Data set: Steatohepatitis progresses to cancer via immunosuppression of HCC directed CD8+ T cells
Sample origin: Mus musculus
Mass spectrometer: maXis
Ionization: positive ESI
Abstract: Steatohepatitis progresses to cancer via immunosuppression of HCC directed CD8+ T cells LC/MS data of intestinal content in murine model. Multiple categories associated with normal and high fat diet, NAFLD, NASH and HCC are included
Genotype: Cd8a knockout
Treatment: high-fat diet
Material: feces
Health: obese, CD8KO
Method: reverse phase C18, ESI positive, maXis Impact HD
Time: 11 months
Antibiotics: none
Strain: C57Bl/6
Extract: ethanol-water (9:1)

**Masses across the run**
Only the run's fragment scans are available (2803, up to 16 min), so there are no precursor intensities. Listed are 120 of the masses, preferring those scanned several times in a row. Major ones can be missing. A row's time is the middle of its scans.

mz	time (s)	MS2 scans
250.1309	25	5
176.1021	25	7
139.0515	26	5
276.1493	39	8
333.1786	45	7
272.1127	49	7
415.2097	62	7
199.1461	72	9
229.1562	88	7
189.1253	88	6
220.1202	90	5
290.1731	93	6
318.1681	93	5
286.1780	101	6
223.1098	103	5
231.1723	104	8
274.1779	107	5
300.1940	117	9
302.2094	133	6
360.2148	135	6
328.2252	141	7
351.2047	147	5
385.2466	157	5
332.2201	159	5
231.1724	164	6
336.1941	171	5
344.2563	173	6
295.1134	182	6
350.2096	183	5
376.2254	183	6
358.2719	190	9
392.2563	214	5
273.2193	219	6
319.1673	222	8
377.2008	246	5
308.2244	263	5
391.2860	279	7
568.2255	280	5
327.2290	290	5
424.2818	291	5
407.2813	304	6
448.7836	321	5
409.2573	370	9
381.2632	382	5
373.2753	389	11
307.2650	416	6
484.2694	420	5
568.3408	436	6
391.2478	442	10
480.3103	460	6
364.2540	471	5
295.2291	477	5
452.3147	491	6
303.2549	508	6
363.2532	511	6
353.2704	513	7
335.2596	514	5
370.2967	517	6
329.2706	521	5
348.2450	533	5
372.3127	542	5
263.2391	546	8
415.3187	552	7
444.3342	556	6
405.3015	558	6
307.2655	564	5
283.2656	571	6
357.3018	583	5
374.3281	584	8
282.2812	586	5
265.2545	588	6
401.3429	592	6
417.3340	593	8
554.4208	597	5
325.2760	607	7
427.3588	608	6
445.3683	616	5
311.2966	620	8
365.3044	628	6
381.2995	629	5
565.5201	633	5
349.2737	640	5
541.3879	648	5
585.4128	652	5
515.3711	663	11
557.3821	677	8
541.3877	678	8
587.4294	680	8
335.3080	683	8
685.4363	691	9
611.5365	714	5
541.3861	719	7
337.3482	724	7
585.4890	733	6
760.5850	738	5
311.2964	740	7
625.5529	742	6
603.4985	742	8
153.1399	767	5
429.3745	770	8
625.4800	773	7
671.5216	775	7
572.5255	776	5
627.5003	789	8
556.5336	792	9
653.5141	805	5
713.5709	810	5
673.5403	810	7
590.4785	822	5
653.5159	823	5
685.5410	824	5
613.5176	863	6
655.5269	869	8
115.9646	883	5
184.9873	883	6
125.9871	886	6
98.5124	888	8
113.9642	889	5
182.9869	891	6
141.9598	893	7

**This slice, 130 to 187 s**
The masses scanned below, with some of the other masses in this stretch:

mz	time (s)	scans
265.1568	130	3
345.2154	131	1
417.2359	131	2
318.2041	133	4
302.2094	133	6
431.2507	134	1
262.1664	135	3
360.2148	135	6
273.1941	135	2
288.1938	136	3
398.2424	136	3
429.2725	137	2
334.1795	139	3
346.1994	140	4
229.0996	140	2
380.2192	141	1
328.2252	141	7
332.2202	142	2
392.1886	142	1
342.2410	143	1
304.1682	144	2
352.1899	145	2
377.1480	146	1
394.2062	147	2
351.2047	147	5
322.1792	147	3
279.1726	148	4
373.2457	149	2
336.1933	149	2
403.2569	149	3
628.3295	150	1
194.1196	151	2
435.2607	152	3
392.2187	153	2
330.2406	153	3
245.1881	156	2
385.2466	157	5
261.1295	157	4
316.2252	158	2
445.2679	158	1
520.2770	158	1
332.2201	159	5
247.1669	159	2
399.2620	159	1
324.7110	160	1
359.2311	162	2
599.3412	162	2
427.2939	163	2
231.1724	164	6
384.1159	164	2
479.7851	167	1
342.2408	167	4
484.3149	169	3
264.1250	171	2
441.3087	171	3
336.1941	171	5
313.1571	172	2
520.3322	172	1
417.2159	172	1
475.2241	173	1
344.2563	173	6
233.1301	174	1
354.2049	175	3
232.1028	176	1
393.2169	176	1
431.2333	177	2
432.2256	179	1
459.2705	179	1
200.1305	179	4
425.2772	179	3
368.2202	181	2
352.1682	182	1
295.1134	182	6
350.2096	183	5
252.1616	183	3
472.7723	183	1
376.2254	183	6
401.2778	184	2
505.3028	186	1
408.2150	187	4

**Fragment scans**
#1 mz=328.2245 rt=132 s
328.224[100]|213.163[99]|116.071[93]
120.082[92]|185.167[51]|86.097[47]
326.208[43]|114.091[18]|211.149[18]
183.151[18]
[M+H]+ of C16H29N3O4; a weak lead is Ile-Val-Pro, CCC(C)C(N)C(=O)NC(C(=O)N1CCCC1C(=O)O)C(C)C or something close to it. Estimated probability 0.50.
Annotated peaks:
m/z 328.224 C16H30N3O4+ (precursor)
m/z 213.163 C11H21N2O2+
m/z 185.167 C10H21N2O+
m/z 183.151 C10H19N2O+
m/z 120.082 C8H10N+
m/z 116.071 C5H10NO2+
m/z 114.091 C6H12NO+
m/z 86.097 C5H12N+
Chance of each structure for C16H29N3O4 [M+H]+:
Leu-Val-Pro, CC(C)CC(N)C(=O)NC(C(=O)N1CCCC1C(=O)O)C(C)C, p=0.06
Ile-Val-Pro, CCC(C)C(N)C(=O)NC(C(=O)N1CCCC1C(=O)O)C(C)C, p=0.06
something else, p=0.88

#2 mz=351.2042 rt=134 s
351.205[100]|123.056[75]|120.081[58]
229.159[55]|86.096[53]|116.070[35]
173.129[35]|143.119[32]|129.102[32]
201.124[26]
Likely formula C17H26N4O4 ([M+H]+, ion C17H27N4O4+). Estimated probability 0.88. Class: Carboxylic acids and derivatives. This scan alone may not settle the call.
Annotated peaks:
m/z 351.205 C17H27N4O4+ (precursor)
m/z 201.124 C9H17N2O3+
m/z 173.129 C8H17N2O2+
m/z 143.119 C7H15N2O+
m/z 129.102 C6H13N2O+
m/z 123.056 C6H7N2O+
m/z 120.081 C8H10N+
m/z 116.070 C5H10NO2+
m/z 86.096 C5H12N+

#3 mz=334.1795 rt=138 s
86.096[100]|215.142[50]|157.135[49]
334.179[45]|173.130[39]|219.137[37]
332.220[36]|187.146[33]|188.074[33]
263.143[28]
[M+H]+ of C17H23N3O4; a weak lead is Ala-Pro-Phe, CC(N)C(=O)N1CCCC1C(=O)NC(Cc1ccccc1)C(=O)O or something close to it. This scan alone may not settle the call. Estimated probability 0.61.
Annotated peaks:
m/z 334.179 C17H24N3O4+ (precursor)
m/z 215.142 C10H19N2O3+
m/z 187.146 C9H19N2O2+
m/z 173.130 C8H17N2O2+
m/z 157.135 C8H17N2O+
m/z 86.096 C5H12N+

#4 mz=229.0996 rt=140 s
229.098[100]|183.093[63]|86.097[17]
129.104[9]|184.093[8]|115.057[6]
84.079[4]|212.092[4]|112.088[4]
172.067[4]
Tentatively CC1=NC(C(=O)O)Cc2c1[nH]c1ccccc21 (C13H12N2O2, [M+H]+). This scan alone may not settle the call. Estimated probability 0.67.
Annotated peaks:
m/z 229.098 C13H13N2O2+ (precursor)
m/z 183.093 C12H11N2+
Chance of each structure for C13H12N2O2 [M+H]+:
CC1=NC(C(=O)O)Cc2c1[nH]c1ccccc21, p=0.67
something else, p=0.33

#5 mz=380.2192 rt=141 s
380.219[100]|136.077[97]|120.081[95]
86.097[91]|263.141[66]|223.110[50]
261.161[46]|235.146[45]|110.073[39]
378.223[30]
Tentative composition C19H30N3O5+. This scan alone may not settle the call. Estimated probability 0.88.
Annotated peaks:
m/z 380.219 C19H30N3O5+ (precursor)
m/z 263.141 C14H19N2O3+
m/z 261.161 C15H21N2O2+
m/z 235.146 C13H19N2O2+
m/z 223.110 C11H15N2O3+
m/z 136.077 C8H10NO+
m/z 120.081 C8H10N+
m/z 86.097 C5H12N+
Chance of each structure for C19H29N3O5 [M+H]+:
Leu-Phe-Thr, CC(C)CC(N)C(=O)NC(Cc1ccccc1)C(=O)NC(C(=O)O)C(C)O, p=0.11
Ile-Phe-Thr, CCC(C)C(N)C(=O)NC(Cc1ccccc1)C(=O)NC(C(=O)O)C(C)O, p=0.06
Phe-Ile-Thr, CCC(C)C(NC(=O)C(N)Cc1ccccc1)C(=O)NC(C(=O)O)C(C)O, p=0.06
Leu-Thr-Phe, CC(C)CC(N)C(=O)NC(C(=O)NC(Cc1ccccc1)C(=O)O)C(C)O, p=0.04
something else, p=0.73

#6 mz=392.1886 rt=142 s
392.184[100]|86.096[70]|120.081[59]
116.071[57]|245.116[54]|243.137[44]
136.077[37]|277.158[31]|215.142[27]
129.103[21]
Tentative composition C16H30N3O6S+. Estimated probability 0.56.
Annotated peaks:
m/z 392.184 C16H30N3O6S+ (precursor)
m/z 243.137 C11H19N2O4+
m/z 136.077 C8H10NO+
m/z 129.103 C6H13N2O+
m/z 120.081 C8H10N+
m/z 116.071 C5H10NO2+
m/z 86.096 C5H12N+

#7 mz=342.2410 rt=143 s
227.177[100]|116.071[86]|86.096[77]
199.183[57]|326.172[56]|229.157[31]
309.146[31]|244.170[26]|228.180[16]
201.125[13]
Tentative composition C17H32N3O4+. Estimated probability 0.59.
Annotated peaks:
m/z 244.170 C16H22NO+
m/z 229.157 C11H21N2O3+
m/z 227.177 C12H23N2O2+
m/z 201.125 C9H17N2O3+
m/z 199.183 C11H23N2O+
m/z 116.071 C5H10NO2+
m/z 86.096 C5H12N+
Chance of each structure for C17H31N3O4 [M+H]+:
Leu-Ile-Pro, CCC(C)C(NC(=O)C(N)CC(C)C)C(=O)N1CCCC1C(=O)O, p=0.15
Leu-Leu-Pro, CC(C)CC(N)C(=O)NC(CC(C)C)C(=O)N1CCCC1C(=O)O, p=0.14
Ile-Leu-Pro, CCC(C)C(N)C(=O)NC(CC(C)C)C(=O)N1CCCC1C(=O)O, p=0.13
Ile-Ile-Pro, CCC(C)C(N)C(=O)NC(C(=O)N1CCCC1C(=O)O)C(C)CC, p=0.11
something else, p=0.47

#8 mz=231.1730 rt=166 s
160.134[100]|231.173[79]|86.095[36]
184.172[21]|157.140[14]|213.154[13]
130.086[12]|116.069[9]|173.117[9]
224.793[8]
Likely formula C11H22N2O3 ([M+H]+, ion C11H23N2O3+). Estimated probability 0.93. Class: Carboxylic acids and derivatives. This scan alone may not settle the call.
Annotated peaks:
m/z 231.173 C11H23N2O3+ (precursor)
m/z 160.134 C8H18NO2+
m/z 130.086 C6H12NO2+

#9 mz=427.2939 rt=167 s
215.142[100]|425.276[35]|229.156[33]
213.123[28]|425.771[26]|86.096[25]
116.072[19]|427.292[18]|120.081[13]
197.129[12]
Likely formula C21H38N4O5 ([M+H]+, ion C21H39N4O5+). This scan alone may not settle the call. Estimated probability 0.90.
Annotated peaks:
m/z 427.292 C21H39N4O5+ (precursor)
m/z 229.156 C11H21N2O3+
m/z 215.142 C10H19N2O3+
m/z 213.123 C10H17N2O3+
m/z 197.129 C10H17N2O2+
m/z 120.081 C8H10N+
m/z 116.072 C5H10NO2+
m/z 86.096 C5H12N+

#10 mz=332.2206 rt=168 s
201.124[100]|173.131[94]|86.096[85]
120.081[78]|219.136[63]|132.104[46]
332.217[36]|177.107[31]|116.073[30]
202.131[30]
Composition C15H30N3O5+; not identified further. This scan alone may not settle the call. Estimated probability 0.90.
Annotated peaks:
m/z 332.217 C15H30N3O5+ (precursor)
m/z 219.136 C9H19N2O4+
m/z 201.124 C9H17N2O3+
m/z 120.081 C8H10N+
m/z 86.096 C5H12N+
Chance of each structure for C15H29N3O5 [M+H]+:
Ser-Leu-Leu, CC(C)CC(NC(=O)C(CC(C)C)NC(=O)C(N)CO)C(=O)O, p=0.16
Ser-Ile-Ile, CCC(C)C(NC(=O)C(NC(=O)C(N)CO)C(C)CC)C(=O)O, p=0.13
Ser-Ile-Leu, CCC(C)C(NC(=O)C(N)CO)C(=O)NC(CC(C)C)C(=O)O, p=0.09
Ser-Leu-Ile, CCC(C)C(NC(=O)C(CC(C)C)NC(=O)C(N)CO)C(=O)O, p=0.07
something else, p=0.55

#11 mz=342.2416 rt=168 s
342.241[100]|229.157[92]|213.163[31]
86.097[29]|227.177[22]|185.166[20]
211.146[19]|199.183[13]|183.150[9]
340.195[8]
[M+H]+ of C17H31N3O4; a weak lead is diprotin A, CCC(C)C(N)C(=O)N1CCCC1C(=O)NC(C(=O)O)C(C)CC or something close to it. Estimated probability 0.61. Class: Carboxylic acids and derivatives.
Annotated peaks:
m/z 342.241 C17H32N3O4+ (precursor)
m/z 229.157 C11H21N2O3+
m/z 227.177 C12H23N2O2+
m/z 211.146 C11H19N2O2+
m/z 199.183 C11H23N2O+
m/z 185.166 C10H21N2O+
m/z 183.150 C10H19N2O+
m/z 86.097 C5H12N+
Chance of each structure for C17H31N3O4 [M+H]+:
diprotin A, CCC(C)C(N)C(=O)N1CCCC1C(=O)NC(C(=O)O)C(C)CC, p=0.16
something else, p=0.84

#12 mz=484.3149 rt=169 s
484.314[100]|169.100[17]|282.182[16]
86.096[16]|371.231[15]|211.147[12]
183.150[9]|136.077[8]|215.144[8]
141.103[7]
Likely formula C23H41N5O6 ([M+H]+, ion C23H42N5O6+). Estimated probability 0.89. Class: Polypeptides. This scan alone may not settle the call.
Annotated peaks:
m/z 484.314 C23H42N5O6+ (precursor)
m/z 371.231 C17H31N4O5+
m/z 282.182 C14H24N3O3+
m/z 215.144 C15H19O+
m/z 211.147 C11H19N2O2+
m/z 183.150 C10H19N2O+
m/z 169.100 C8H13N2O2+
m/z 141.103 C7H13N2O+
m/z 136.077 C8H10NO+
m/z 86.096 C5H12N+

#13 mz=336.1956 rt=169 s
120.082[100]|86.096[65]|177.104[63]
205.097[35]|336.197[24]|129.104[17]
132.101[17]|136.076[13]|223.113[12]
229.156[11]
Likely formula C17H25N3O4 ([M+H]+, ion C17H26N3O4+). Estimated probability 0.95.
Annotated peaks:
m/z 336.197 C17H26N3O4+ (precursor)
m/z 229.156 C11H21N2O3+
m/z 223.113 C16H15O+
m/z 205.097 C11H13N2O2+
m/z 177.104 C10H13N2O+
m/z 136.076 C8H10NO+
m/z 132.101 C6H14NO2+
m/z 129.104 C6H13N2O+
m/z 120.082 C8H10N+
m/z 86.096 C5H12N+
Chance of each structure for C17H25N3O4 [M+H]+:
Gly-Phe-Leu, CC(C)CC(NC(=O)C(Cc1ccccc1)NC(=O)CN)C(=O)O, p=0.19
Gly-Phe-Ile, CCC(C)C(NC(=O)C(Cc1ccccc1)NC(=O)CN)C(=O)O, p=0.09
something else, p=0.72

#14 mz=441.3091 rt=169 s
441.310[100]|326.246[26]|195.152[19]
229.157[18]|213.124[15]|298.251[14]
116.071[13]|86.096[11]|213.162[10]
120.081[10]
Likely formula C22H40N4O5 ([M+H]+, ion C22H41N4O5+). Estimated probability 0.90.
Annotated peaks:
m/z 441.310 C22H41N4O5+ (precursor)
m/z 326.246 C17H32N3O3+
m/z 298.251 C16H32N3O2+
m/z 229.157 C11H21N2O3+
m/z 213.162 C11H21N2O2+
m/z 213.124 C10H17N2O3+
m/z 120.081 C8H10N+
m/z 116.071 C5H10NO2+
m/z 86.096 C5H12N+

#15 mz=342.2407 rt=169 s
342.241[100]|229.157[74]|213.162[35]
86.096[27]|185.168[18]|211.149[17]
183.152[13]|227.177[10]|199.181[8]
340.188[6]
[M+H]+ of C17H31N3O4; a weak lead is diprotin A, CCC(C)C(N)C(=O)N1CCCC1C(=O)NC(C(=O)O)C(C)CC or something close to it. Estimated probability 0.61. Class: Carboxylic acids and derivatives.
Annotated peaks:
m/z 342.241 C17H32N3O4+ (precursor)
m/z 229.157 C11H21N2O3+
m/z 227.177 C12H23N2O2+
m/z 213.162 C11H21N2O2+
m/z 211.149 C16H19+
m/z 199.181 C11H23N2O+
m/z 183.152 C10H19N2O+
m/z 86.096 C5H12N+
Chance of each structure for C17H31N3O4 [M+H]+:
diprotin A, CCC(C)C(N)C(=O)N1CCCC1C(=O)NC(C(=O)O)C(C)CC, p=0.16
something else, p=0.84

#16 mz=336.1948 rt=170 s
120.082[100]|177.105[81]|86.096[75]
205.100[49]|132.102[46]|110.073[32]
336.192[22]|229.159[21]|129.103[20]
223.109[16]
Likely formula C17H25N3O4 ([M+H]+, ion C17H26N3O4+). Estimated probability 0.92.
Annotated peaks:
m/z 336.192 C17H26N3O4+ (precursor)
m/z 229.159 C16H21O+
m/z 223.109 C11H15N2O3+
m/z 205.100 C11H13N2O2+
m/z 132.102 C6H14NO2+
m/z 129.103 C6H13N2O+
m/z 120.082 C8H10N+
m/z 110.073 C5H8N3+
m/z 86.096 C5H12N+
Chance of each structure for C17H25N3O4 [M+H]+:
Gly-Phe-Leu, CC(C)CC(NC(=O)C(Cc1ccccc1)NC(=O)CN)C(=O)O, p=0.19
Gly-Phe-Ile, CCC(C)C(NC(=O)C(Cc1ccccc1)NC(=O)CN)C(=O)O, p=0.09
something else, p=0.72

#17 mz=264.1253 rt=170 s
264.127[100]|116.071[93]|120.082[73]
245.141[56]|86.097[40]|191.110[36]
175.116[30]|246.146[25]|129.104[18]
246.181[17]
Low-mass fragments fit 120.082 C8H10N+, 116.071 C5H10NO2+, 86.097 C5H12N+. Commonly read as 120.082 (phenylalanine immonium), 86.097 (leucine or isoleucine immonium), though other structures fit. No formula scored well. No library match.

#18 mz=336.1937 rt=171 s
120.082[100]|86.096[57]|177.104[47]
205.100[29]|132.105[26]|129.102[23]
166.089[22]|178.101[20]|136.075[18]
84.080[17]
Likely formula C17H25N3O4 ([M+H]+, ion C17H26N3O4+). This scan alone may not settle the call. Estimated probability 0.81.
Annotated peaks:
m/z 177.104 C10H13N2O+
m/z 129.102 C6H13N2O+
m/z 120.082 C8H10N+
m/z 86.096 C5H12N+
m/z 84.080 C5H10N+
Chance of each structure for C17H25N3O4 [M+H]+:
Phe-Gly-Leu, CC(C)CC(NC(=O)CNC(=O)C(N)Cc1ccccc1)C(=O)O, p=0.13
Gly-Phe-Leu, CC(C)CC(NC(=O)C(Cc1ccccc1)NC(=O)CN)C(=O)O, p=0.05
Phe-Gly-Ile, CCC(C)C(NC(=O)CNC(=O)C(N)Cc1ccccc1)C(=O)O, p=0.04
Leu-Gly-Phe, CC(C)CC(N)C(=O)NCC(=O)NC(Cc1ccccc1)C(=O)O, p=0.03
something else, p=0.75

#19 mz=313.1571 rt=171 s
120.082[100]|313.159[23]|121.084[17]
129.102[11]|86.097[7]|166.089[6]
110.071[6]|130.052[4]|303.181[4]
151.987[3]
Likely Phe-Phe, NC(Cc1ccccc1)C(=O)NC(Cc1ccccc1)C(=O)O or a close isomer (C18H20N2O3, [M+H]+). Estimated probability 0.88. Class: Carboxylic acids and derivatives.
Annotated peaks:
m/z 313.159 C18H21N2O3+ (precursor)
m/z 129.102 C6H13N2O+
m/z 120.082 C8H10N+
m/z 86.097 C5H12N+

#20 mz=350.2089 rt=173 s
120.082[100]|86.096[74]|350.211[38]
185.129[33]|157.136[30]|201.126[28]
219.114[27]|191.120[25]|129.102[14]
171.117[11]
Likely formula C18H27N3O4 ([M+H]+, ion C18H28N3O4+). Estimated probability 0.98.
Annotated peaks:
m/z 350.211 C18H28N3O4+ (precursor)
m/z 219.114 C12H15N2O2+
m/z 201.126 C9H17N2O3+
m/z 191.120 C11H15N2O+
m/z 185.129 C9H17N2O2+
m/z 171.117 C13H15+
m/z 129.102 C6H13N2O+
m/z 120.082 C8H10N+
m/z 86.096 C5H12N+
Chance of each structure for C18H27N3O4 [M+H]+:
Ala-Phe-Leu, CC(C)CC(NC(=O)C(Cc1ccccc1)NC(=O)C(C)N)C(=O)O, p=0.16
Ala-Leu-Phe, CC(C)CC(NC(=O)C(C)N)C(=O)NC(Cc1ccccc1)C(=O)O, p=0.15
Ala-Phe-Ile, CCC(C)C(NC(=O)C(Cc1ccccc1)NC(=O)C(C)N)C(=O)O, p=0.08
Ala-Ile-Phe, CCC(C)C(NC(=O)C(C)N)C(=O)NC(Cc1ccccc1)C(=O)O, p=0.07
Leu-Ala-Phe, CC(C)CC(N)C(=O)NC(C)C(=O)NC(Cc1ccccc1)C(=O)O, p=0.05
something else, p=0.49

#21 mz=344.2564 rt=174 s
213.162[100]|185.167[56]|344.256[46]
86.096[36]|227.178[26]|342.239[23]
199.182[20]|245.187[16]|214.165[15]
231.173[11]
[M+H]+ of C17H33N3O4; a weak lead is Ile-Val-Leu, CCC(C)C(N)C(=O)NC(C(=O)NC(CC(C)C)C(=O)O)C(C)C or something close to it. Estimated probability 0.51. Class: Polypeptides.
Annotated peaks:
m/z 344.256 C17H34N3O4+ (precursor)
m/z 245.187 C12H25N2O3+
m/z 231.173 C11H23N2O3+
m/z 227.178 C12H23N2O2+
m/z 213.162 C11H21N2O2+
m/z 199.182 C11H23N2O+
m/z 185.167 C10H21N2O+
m/z 86.096 C5H12N+

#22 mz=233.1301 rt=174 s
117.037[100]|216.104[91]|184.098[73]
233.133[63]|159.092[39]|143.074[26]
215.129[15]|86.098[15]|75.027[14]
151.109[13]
Mass differences fit NH3 to 216.104. Low-mass fragments fit 86.098 C5H12N+. No formula scored well. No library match.

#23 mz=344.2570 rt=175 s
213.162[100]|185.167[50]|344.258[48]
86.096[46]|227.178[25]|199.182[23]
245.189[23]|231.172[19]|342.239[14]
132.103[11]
[M+H]+ of C17H33N3O4; a weak lead is Ile-Val-Leu, CCC(C)C(N)C(=O)NC(C(=O)NC(CC(C)C)C(=O)O)C(C)C or something close to it. Estimated probability 0.50. Class: Polypeptides.
Annotated peaks:
m/z 344.258 C17H34N3O4+ (precursor)
m/z 245.189 C12H25N2O3+
m/z 231.172 C11H23N2O3+
m/z 227.178 C12H23N2O2+
m/z 213.162 C11H21N2O2+
m/z 199.182 C11H23N2O+
m/z 185.167 C10H21N2O+
m/z 132.103 C6H14NO2+
m/z 86.096 C5H12N+

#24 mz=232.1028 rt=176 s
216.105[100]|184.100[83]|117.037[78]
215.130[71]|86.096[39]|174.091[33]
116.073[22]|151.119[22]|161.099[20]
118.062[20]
Mass differences fit CH4S to 184.100. Low-mass fragments fit 116.073 C5H10NO2+. No formula scored well. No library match.

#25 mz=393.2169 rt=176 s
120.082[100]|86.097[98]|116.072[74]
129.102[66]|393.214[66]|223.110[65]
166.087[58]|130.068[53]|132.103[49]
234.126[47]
Tentative composition C19H29N4O5+. This scan alone may not settle the call. Estimated probability 0.78.
Annotated peaks:
m/z 393.214 C19H29N4O5+ (precursor)
m/z 234.126 C12H16N3O2+
m/z 223.110 C11H15N2O3+
m/z 166.087 C9H12NO2+
m/z 132.103 C6H14NO2+
m/z 129.102 C6H13N2O+
m/z 120.082 C8H10N+
m/z 116.072 C5H10NO2+
m/z 86.097 C5H12N+

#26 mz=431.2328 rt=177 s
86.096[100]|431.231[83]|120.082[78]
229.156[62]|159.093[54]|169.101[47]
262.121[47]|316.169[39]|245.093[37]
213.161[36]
Tentative composition C22H31N4O5+. This scan alone may not settle the call. Estimated probability 0.80.
Annotated peaks:
m/z 431.231 C22H31N4O5+ (precursor)
m/z 262.121 C13H16N3O3+
m/z 245.093 C13H13N2O3+
m/z 229.156 C11H21N2O3+
m/z 213.161 C11H21N2O2+
m/z 159.093 C10H11N2+
m/z 120.082 C8H10N+
m/z 86.096 C5H12N+

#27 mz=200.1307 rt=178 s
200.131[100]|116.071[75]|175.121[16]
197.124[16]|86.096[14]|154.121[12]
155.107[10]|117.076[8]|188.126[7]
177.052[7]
Tentative composition C10H18NO3+. Estimated probability 0.79. Class: Carboxylic acids and derivatives.
Annotated peaks:
m/z 200.131 C10H18NO3+ (precursor)
m/z 155.107 C9H15O2+
m/z 116.071 C5H10NO2+
m/z 86.096 C5H12N+

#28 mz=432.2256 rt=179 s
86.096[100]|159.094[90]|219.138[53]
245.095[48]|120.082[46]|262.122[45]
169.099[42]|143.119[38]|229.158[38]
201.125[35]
Likely formula C21H29N5O5 ([M+H]+, ion C21H30N5O5+). Estimated probability 0.91. Class: Polypeptides. This scan alone may not settle the call.
Annotated peaks:
m/z 245.095 C13H13N2O3+
m/z 219.138 C14H19O2+
m/z 201.125 C9H17N2O3+
m/z 169.099 C8H13N2O2+
m/z 159.094 C10H11N2+
m/z 143.119 C7H15N2O+
m/z 120.082 C8H10N+
m/z 86.096 C5H12N+

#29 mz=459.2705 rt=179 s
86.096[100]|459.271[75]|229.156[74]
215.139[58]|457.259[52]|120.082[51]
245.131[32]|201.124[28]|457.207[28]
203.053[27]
Low-mass fragments fit 120.082 C8H10N+, 86.096 C5H12N+. Commonly read as 120.082 (phenylalanine immonium), 86.096 (leucine or isoleucine immonium), though other structures fit. No formula scored well. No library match.

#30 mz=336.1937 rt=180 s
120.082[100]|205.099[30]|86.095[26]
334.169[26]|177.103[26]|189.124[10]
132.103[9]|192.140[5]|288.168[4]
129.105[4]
Likely formula C17H25N3O4 ([M+H]+, ion C17H26N3O4+). Estimated probability 0.95.
Annotated peaks:
m/z 205.099 C11H13N2O2+
m/z 192.140 C12H18NO+
m/z 189.124 C8H17N2O3+
m/z 177.103 C10H13N2O+
m/z 132.103 C6H14NO2+
m/z 120.082 C8H10N+
Chance of each structure for C17H25N3O4 [M+H]+:
Gly-Phe-Leu, CC(C)CC(NC(=O)C(Cc1ccccc1)NC(=O)CN)C(=O)O, p=0.19
Gly-Phe-Ile, CCC(C)C(NC(=O)C(Cc1ccccc1)NC(=O)CN)C(=O)O, p=0.09
something else, p=0.72

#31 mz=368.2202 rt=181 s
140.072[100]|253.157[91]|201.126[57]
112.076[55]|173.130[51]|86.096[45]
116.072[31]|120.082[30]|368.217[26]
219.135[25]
Likely formula C18H29N3O5 ([M+H]+, ion C18H30N3O5+). Estimated probability 0.89. Class: Polypeptides.
Annotated peaks:
m/z 368.217 C18H30N3O5+ (precursor)
m/z 253.157 C13H21N2O3+
m/z 219.135 C9H19N2O4+
m/z 201.126 C9H17N2O3+
m/z 173.130 C8H17N2O2+
m/z 140.072 C7H10NO2+
m/z 120.082 C8H10N+
m/z 116.072 C5H10NO2+
m/z 112.076 C6H10NO+
m/z 86.096 C5H12N+
Chance of each structure for C18H29N3O5 [M+H]+:
CCC(C)C(NC(=O)C1CCCN1C(C)=O)C(=O)N1CCCC1C(=O)O (in silico), p=0.13
CC(=O)N1CCCC1C(=O)NC(CC(C)C)C(=O)N1CCCC1C(=O)O (in silico), p=0.06
something else, p=0.81

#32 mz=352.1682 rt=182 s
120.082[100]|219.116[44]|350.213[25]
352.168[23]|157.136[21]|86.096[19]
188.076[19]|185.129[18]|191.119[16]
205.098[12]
[M+H]+ of C20H21N3O3; a weak lead is H-phe-trp-oh, NC(Cc1ccccc1)C(=O)NC(Cc1c[nH]c2ccccc12)C(=O)O or something close to it. Estimated probability 0.63. Class: Carboxylic acids and derivatives.
Annotated peaks:
m/z 352.168 C20H22N3O3+ (precursor)
m/z 205.098 C11H13N2O2+
m/z 191.119 C11H15N2O+
m/z 120.082 C8H10N+
m/z 86.096 C5H12N+

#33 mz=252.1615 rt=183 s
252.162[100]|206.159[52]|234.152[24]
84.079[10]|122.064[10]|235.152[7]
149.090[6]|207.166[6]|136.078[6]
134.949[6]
Likely formula C14H21NO3 ([M+H]+, ion C14H22NO3+).

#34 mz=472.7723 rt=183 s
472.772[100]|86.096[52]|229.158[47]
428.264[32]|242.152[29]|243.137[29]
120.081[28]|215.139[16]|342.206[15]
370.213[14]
Low-mass fragments fit 86.096 C5H12N+. Commonly read as 86.096 (leucine or isoleucine immonium), though other structures fit. No formula scored well. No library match.

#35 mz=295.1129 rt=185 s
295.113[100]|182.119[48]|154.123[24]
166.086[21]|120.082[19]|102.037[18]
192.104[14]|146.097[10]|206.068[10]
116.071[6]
Likely formula C14H18N2O3S ([M+H]+, ion C14H19N2O3S+). Estimated probability 0.86. Class: Carboxylic acids and derivatives.
Annotated peaks:
m/z 295.113 C14H19N2O3S+ (precursor)
m/z 192.104 C11H14NO2+
m/z 182.119 C10H16NO2+
m/z 166.086 C9H12NO2+
m/z 154.123 C9H16NO+
m/z 146.097 C10H12N+
m/z 120.082 C8H10N+
m/z 116.071 C5H10NO2+
m/z 102.037 C4H8NS+
Chance of each structure for C14H18N2O3S [M+H]+:
CC1NC(C(=O)NC(Cc2ccccc2)C(=O)O)CS1, p=0.47
something else, p=0.53

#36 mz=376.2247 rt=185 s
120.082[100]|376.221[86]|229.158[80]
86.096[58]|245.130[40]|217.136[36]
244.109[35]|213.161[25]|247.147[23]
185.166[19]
Ranked ion formulas (unconfirmed): C20H30N3O4+, score 0.60. Top candidate: [M+H]+ of C20H29N3O4. Under C20H30N3O4+: fragments: 247.147 C14H19N2O2+, 245.130 C14H17N2O2+, 244.109 C13H14N3O2+, 217.136 C13H17N2O+, 213.161 C11H21N2O2+, 185.166 C10H21N2O+, 120.082 C8H10N+, 86.096 C5H12N+. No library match.

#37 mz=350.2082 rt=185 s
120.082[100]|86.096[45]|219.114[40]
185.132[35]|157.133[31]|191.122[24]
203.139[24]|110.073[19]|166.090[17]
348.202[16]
Likely formula C18H27N3O4 ([M+H]+, ion C18H28N3O4+). Estimated probability 0.80.
Annotated peaks:
m/z 219.114 C12H15N2O2+
m/z 203.139 C9H19N2O3+
m/z 185.132 C14H17+
m/z 120.082 C8H10N+
m/z 110.073 C5H8N3+
m/z 86.096 C5H12N+
Chance of each structure for C18H27N3O4 [M+H]+:
Ala-Leu-Phe, CC(C)CC(NC(=O)C(C)N)C(=O)NC(Cc1ccccc1)C(=O)O, p=0.14
Leu-Ala-Phe, CC(C)CC(N)C(=O)NC(C)C(=O)NC(Cc1ccccc1)C(=O)O, p=0.11
Phe-Ala-Leu, CC(C)CC(NC(=O)C(C)NC(=O)C(N)Cc1ccccc1)C(=O)O, p=0.06
Ala-Phe-Leu, CC(C)CC(NC(=O)C(Cc1ccccc1)NC(=O)C(C)N)C(=O)O, p=0.05
Ile-Ala-Phe, CCC(C)C(N)C(=O)NC(C)C(=O)NC(Cc1ccccc1)C(=O)O, p=0.04
something else, p=0.60

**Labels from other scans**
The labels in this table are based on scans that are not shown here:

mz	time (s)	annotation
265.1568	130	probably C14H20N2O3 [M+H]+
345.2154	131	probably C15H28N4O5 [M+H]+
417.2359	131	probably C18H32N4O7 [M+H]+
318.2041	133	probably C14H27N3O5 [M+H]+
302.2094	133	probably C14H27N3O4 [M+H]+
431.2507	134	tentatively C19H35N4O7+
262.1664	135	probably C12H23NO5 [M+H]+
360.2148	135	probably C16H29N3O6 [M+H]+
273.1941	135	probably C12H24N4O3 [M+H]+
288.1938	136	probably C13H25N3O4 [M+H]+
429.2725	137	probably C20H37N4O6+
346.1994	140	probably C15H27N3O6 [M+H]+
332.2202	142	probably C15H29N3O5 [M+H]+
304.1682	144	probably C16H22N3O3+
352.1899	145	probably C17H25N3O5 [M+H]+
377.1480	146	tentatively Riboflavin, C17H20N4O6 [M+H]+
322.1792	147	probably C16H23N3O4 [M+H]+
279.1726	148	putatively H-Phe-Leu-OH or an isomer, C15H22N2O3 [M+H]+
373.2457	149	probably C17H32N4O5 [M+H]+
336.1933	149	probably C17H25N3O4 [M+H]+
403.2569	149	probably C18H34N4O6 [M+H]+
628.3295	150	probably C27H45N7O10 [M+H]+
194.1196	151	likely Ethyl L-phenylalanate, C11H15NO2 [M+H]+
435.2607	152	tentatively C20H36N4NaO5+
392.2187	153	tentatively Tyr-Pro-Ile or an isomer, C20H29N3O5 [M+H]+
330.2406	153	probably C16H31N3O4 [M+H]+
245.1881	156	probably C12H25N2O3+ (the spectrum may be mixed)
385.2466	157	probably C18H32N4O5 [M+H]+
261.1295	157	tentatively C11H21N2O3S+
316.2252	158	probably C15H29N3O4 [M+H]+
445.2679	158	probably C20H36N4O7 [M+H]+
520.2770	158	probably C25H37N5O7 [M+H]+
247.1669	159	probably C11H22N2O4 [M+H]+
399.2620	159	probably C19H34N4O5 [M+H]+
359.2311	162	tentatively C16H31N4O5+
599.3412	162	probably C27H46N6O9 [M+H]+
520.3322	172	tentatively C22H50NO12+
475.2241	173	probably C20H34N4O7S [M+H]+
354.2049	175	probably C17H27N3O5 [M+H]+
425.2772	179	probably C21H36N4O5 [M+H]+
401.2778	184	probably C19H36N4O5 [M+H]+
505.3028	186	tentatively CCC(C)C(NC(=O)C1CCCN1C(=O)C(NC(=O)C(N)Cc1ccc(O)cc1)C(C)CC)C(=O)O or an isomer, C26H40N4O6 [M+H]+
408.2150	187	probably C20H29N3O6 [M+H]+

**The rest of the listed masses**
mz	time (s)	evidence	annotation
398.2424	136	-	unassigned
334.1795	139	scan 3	tentatively Ala-Pro-Phe or an isomer, C17H23N3O4 [M+H]+
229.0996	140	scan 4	tentatively CC1=NC(C(=O)O)Cc2c1[nH]c1ccccc21, C13H12N2O2 [M+H]+
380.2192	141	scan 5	tentatively C19H30N3O5+
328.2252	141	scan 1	tentatively Ile-Val-Pro or an isomer, C16H29N3O4 [M+H]+
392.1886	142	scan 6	tentatively C16H30N3O6S+
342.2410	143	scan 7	tentatively C17H32N3O4+
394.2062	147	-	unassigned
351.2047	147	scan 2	probably C17H26N4O4 [M+H]+
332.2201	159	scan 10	probably C15H30N3O5+
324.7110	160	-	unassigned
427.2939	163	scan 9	probably C21H38N4O5 [M+H]+
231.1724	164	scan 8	probably C11H22N2O3 [M+H]+
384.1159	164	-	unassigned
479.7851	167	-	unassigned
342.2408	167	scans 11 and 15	tentatively diprotin A or an isomer, C17H31N3O4 [M+H]+
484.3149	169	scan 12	probably C23H41N5O6 [M+H]+
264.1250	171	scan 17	unassigned
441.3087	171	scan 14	probably C22H40N4O5 [M+H]+
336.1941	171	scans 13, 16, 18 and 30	probably C17H25N3O4 [M+H]+
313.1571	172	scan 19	likely Phe-Phe or an isomer, C18H20N2O3 [M+H]+
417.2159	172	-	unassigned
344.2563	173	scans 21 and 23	tentatively Ile-Val-Leu or an isomer, C17H33N3O4 [M+H]+
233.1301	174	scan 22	unassigned
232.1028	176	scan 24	unassigned
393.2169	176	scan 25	tentatively C19H29N4O5+
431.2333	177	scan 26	tentatively C22H31N4O5+
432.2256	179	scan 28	probably C21H29N5O5 [M+H]+
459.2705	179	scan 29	unassigned
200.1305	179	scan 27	tentatively C10H18NO3+
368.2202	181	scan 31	probably C18H29N3O5 [M+H]+
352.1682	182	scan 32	tentatively H-phe-trp-oh or an isomer, C20H21N3O3 [M+H]+
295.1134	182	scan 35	probably C14H18N2O3S [M+H]+
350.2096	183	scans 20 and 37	probably C18H27N3O4 [M+H]+
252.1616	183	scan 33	probably C14H21NO3 [M+H]+
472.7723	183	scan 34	unassigned
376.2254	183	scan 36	unassigned